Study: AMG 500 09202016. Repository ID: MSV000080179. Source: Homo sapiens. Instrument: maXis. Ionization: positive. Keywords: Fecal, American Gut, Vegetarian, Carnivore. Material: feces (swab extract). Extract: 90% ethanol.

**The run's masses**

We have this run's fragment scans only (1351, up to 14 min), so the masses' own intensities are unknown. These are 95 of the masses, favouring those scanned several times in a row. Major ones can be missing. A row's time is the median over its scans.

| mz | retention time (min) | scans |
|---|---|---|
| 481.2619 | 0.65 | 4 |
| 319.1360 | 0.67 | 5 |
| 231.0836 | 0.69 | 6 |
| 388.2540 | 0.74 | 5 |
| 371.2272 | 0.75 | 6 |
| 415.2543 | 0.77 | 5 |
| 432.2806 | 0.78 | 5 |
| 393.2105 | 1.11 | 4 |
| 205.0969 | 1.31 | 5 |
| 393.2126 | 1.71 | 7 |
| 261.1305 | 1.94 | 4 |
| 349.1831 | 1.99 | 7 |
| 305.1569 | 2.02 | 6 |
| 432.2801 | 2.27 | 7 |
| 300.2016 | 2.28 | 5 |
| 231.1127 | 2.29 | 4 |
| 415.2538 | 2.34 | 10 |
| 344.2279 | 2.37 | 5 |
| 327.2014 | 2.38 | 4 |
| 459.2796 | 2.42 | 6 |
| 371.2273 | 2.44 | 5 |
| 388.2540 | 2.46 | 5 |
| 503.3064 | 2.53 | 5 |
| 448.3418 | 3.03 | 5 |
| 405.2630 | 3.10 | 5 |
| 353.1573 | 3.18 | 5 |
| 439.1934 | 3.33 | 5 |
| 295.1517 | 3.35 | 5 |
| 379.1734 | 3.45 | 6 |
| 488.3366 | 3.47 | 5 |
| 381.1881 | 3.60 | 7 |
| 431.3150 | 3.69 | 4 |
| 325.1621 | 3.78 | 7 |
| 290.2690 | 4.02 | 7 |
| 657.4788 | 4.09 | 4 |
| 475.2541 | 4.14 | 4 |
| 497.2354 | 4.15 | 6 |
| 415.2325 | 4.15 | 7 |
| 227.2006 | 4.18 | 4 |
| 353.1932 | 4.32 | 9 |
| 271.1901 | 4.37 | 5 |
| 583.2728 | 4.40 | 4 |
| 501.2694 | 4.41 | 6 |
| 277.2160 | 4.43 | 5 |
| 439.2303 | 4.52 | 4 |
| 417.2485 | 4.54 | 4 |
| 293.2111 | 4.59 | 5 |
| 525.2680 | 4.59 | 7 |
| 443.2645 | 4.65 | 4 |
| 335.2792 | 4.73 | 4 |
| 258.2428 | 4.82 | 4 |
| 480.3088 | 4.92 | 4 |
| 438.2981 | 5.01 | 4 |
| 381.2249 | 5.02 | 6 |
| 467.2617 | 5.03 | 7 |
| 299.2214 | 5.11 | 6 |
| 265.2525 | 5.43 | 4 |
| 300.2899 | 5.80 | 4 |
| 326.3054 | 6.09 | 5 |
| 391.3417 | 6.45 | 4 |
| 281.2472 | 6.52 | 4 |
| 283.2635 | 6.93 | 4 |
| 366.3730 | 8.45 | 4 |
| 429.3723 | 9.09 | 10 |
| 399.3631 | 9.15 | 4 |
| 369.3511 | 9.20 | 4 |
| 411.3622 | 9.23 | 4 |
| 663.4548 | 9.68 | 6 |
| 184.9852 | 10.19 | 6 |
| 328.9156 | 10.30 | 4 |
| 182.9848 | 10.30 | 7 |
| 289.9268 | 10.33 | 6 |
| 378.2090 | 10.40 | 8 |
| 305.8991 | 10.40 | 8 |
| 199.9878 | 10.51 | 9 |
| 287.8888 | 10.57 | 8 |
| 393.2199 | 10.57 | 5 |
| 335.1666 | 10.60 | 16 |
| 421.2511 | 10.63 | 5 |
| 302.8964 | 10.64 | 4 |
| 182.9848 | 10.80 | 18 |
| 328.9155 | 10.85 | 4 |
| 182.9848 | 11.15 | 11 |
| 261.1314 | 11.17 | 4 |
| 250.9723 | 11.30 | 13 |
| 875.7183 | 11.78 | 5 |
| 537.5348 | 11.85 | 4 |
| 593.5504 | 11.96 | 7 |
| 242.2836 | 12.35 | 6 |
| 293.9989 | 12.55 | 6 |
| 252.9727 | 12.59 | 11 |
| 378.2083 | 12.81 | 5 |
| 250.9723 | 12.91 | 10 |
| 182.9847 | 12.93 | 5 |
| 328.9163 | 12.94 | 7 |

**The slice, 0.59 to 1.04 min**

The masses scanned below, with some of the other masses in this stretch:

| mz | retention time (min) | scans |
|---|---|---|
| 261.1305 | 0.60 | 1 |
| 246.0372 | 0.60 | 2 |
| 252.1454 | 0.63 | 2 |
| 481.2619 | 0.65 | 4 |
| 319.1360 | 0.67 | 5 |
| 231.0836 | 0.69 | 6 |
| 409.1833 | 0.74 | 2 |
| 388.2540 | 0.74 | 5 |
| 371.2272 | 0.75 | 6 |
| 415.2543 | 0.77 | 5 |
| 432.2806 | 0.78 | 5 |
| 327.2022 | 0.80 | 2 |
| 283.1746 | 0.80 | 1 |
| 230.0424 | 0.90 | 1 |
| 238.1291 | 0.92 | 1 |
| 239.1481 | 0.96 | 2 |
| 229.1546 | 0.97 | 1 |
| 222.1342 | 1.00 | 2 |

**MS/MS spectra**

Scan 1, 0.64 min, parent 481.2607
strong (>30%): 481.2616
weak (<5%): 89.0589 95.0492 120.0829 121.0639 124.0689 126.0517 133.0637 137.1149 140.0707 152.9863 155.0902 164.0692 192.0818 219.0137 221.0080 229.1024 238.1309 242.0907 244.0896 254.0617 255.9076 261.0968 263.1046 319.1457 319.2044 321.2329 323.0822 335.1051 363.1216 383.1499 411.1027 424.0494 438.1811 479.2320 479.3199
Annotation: Tentative composition C20H42NaO11+. This ion alone may not settle the call.

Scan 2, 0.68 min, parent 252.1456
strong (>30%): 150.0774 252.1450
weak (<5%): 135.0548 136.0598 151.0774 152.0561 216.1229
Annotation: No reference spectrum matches. Formula candidates: C11H18N5O2+ 0.43. Low-mass fragments fit 150.0774 C6H8N5+.

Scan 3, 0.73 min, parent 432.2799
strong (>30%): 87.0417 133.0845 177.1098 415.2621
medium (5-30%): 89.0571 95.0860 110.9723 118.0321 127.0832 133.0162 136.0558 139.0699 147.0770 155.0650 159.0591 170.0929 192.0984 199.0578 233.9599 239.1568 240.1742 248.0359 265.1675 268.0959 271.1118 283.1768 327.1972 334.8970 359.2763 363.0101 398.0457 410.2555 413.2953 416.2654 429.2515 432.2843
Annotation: Tentative composition C18H42NO10+. This scan alone may not settle the call. Much of the strong signal is not assigned to this ion.

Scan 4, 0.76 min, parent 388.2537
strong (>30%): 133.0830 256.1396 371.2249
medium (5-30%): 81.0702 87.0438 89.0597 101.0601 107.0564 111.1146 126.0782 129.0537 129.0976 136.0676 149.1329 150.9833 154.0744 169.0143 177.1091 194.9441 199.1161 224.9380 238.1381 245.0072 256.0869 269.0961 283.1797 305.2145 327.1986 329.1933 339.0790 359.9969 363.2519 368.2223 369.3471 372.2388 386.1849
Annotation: Tentative composition C16H38NO9+.

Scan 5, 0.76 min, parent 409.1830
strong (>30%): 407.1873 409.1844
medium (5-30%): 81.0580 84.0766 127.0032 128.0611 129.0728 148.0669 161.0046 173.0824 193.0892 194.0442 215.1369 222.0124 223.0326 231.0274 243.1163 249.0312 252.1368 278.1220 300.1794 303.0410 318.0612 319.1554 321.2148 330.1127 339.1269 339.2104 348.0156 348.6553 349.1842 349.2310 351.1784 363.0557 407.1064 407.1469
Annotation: Tentative composition C16H34KO9+. This ion alone may not settle the call.

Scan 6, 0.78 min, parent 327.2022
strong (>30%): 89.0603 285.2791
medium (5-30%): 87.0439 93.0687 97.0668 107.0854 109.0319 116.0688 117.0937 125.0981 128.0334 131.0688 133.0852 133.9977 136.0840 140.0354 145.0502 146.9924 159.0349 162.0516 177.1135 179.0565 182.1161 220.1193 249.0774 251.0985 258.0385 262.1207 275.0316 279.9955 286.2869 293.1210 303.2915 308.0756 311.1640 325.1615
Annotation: Tentative composition C14H31O8+. This scan alone may not settle the call. Much of the strong signal is not assigned to this ion.

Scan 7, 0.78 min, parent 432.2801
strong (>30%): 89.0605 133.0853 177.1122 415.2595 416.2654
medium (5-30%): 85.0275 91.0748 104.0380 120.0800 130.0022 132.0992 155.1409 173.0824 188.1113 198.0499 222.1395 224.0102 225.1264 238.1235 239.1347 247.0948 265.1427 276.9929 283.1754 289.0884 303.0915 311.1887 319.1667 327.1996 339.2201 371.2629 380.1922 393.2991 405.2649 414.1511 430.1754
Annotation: Tentative composition C18H42NO10+. This scan alone may not settle the call.

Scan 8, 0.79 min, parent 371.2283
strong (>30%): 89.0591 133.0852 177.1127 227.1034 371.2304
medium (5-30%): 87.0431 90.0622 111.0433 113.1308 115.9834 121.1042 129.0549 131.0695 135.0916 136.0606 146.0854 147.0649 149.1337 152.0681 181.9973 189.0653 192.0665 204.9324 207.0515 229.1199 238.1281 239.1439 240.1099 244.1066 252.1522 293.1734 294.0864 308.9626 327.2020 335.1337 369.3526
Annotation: The ion is C16H35O9+. This scan alone may not settle the call. Estimated probability 0.94.
Assigned peaks: 87.0431 C4H7O2+; 89.0591 C4H9O2+; 111.0433 C6H7O2+; 129.0549 C6H9O3+; 131.0695 C6H11O3+; 133.0852 C6H13O3+; 147.0649 C6H11O4+; 371.2304 C16H35O9+ precursor

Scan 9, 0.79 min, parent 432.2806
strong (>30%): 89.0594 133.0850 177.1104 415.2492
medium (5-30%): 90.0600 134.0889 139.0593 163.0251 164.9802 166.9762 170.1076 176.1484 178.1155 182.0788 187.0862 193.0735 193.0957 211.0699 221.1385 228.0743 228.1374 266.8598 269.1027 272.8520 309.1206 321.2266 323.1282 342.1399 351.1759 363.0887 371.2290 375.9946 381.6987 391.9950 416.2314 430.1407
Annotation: Tentative composition C18H42NO10+. This scan alone may not settle the call.

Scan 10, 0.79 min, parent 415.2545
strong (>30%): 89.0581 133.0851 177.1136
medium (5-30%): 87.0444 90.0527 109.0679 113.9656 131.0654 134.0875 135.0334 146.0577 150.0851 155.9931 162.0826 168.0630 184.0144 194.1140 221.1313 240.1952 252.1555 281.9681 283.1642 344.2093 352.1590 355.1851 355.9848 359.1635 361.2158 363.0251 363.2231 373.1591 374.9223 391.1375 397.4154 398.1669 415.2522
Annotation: [M+H]+ of C18H38O10, probably Nonaethylene glycol, OCCOCCOCCOCCOCCOCCOCCOCCOCCO.

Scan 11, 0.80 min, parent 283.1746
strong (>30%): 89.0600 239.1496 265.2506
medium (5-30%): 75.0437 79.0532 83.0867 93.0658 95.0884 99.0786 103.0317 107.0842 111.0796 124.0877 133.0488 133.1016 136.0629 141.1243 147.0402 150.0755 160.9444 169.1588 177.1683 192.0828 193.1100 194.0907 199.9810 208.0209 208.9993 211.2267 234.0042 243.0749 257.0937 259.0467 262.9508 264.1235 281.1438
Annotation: Tentative composition C12H27O7+. This scan alone may not settle the call. Much of the strong signal is not assigned to this ion.

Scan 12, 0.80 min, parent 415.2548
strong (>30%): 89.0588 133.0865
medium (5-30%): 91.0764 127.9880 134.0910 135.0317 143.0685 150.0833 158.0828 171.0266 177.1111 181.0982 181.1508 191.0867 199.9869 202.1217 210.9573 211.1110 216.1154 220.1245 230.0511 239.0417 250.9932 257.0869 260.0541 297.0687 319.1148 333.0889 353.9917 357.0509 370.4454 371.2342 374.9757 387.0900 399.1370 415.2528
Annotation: The ion is C18H39O10+. This scan alone may not settle the call.

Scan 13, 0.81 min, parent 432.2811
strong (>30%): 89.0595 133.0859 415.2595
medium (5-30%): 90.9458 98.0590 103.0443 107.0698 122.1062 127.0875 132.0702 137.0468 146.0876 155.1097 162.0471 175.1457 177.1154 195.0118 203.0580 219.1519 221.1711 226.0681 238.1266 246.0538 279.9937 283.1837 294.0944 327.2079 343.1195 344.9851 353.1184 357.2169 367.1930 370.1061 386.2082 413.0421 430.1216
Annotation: Appears at about the same time as scan 10, and the two masses fit one molecule, C18H38O10, as [M+H]+ there and [M+NH4]+ here. So this ion is probably C18H42NO10+.
Assigned peaks: 89.0595 C4H9O2+; 98.0590 C5H8NO+; 107.0698 C4H11O3+; 133.0859 C6H13O3+

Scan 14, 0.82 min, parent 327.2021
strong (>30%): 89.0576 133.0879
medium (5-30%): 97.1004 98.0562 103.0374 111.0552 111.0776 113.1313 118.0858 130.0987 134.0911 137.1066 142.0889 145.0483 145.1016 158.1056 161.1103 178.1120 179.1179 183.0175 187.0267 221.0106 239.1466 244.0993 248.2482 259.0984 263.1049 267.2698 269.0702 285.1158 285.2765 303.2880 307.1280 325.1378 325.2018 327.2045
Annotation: The ion is C14H31O8+. This scan alone may not settle the call. Much of the strong signal is not assigned to this ion.

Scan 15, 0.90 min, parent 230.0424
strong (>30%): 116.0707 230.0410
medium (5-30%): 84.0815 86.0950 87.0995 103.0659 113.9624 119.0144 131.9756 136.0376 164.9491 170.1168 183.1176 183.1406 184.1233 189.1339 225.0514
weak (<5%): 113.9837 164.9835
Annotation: Tentative composition C10H9NNaO4+. This ion alone may not settle the call.

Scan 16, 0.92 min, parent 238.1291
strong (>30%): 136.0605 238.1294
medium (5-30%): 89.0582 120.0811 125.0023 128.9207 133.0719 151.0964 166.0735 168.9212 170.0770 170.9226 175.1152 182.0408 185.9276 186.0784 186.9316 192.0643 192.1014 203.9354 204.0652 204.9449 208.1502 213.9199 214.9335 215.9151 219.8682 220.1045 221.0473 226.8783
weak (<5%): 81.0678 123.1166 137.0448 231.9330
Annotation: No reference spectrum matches. No formula scored well. Low-mass fragments fit 151.0964 C6H15O4+.

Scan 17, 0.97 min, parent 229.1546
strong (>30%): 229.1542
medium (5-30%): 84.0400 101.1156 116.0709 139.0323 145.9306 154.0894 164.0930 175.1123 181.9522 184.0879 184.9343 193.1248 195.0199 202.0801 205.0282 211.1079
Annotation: The ion is C11H21N2O3+. This scan alone may not settle the call. Much of the strong signal is not assigned to this ion.

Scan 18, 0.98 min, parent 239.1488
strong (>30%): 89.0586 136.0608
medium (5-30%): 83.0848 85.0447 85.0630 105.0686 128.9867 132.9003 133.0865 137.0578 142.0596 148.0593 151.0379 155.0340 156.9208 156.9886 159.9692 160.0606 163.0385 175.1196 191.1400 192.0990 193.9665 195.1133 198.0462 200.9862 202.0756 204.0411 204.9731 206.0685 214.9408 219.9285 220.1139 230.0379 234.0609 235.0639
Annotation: The ion is C10H23O6+. This scan alone may not settle the call. Much of the strong signal is not assigned to this ion.

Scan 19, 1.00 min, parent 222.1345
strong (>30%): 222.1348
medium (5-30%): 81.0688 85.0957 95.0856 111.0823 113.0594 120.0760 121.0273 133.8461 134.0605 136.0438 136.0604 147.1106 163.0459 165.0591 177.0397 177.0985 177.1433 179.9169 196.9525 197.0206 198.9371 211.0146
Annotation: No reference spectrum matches. No formula scored well.

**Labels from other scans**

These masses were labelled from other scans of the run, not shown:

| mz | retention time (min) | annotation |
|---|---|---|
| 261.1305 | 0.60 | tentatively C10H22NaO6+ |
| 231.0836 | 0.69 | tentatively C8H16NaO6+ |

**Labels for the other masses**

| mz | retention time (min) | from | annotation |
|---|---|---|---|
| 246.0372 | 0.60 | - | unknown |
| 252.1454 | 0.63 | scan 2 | unknown |
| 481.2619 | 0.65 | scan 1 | tentatively C20H42NaO11+ |
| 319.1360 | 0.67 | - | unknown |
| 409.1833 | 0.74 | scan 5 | tentatively C16H34KO9+ |
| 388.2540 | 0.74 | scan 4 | tentatively C16H38NO9+ |
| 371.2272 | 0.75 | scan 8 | probably C16H35O9+, in a PEG-type series, so probably a contaminant |
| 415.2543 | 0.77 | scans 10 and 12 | likely Nonaethylene glycol, C18H38O10 [M+H]+, usually a lab contaminant |
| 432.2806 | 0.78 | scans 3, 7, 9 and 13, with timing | probably [M+NH4]+ of the molecule that gives 415.2543 (likely Nonaethylene glycol), usually a lab contaminant |
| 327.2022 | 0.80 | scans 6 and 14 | tentatively C14H31O8+ (the spectrum may be mixed), in a PEG-type series, so probably a contaminant |
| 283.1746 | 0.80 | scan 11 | tentatively C12H27O7+ (the spectrum may be mixed), in a PEG-type series, so probably a contaminant |
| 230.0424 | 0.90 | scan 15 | tentatively C10H9NNaO4+ |
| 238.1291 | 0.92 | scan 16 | unknown |
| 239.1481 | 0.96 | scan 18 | probably C10H23O6+ (the spectrum may be mixed), in a PEG-type series, so probably a contaminant |
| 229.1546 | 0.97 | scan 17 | probably C11H21N2O3+ (the spectrum may be mixed) |
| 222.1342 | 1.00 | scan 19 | unknown |

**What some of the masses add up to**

- At 0.77 min, 2 masses probably come from one molecule, likely Nonaethylene glycol (C18H38O10), usually a lab contaminant: 415.2543 [M+H]+ and 432.2806 [M+NH4]+.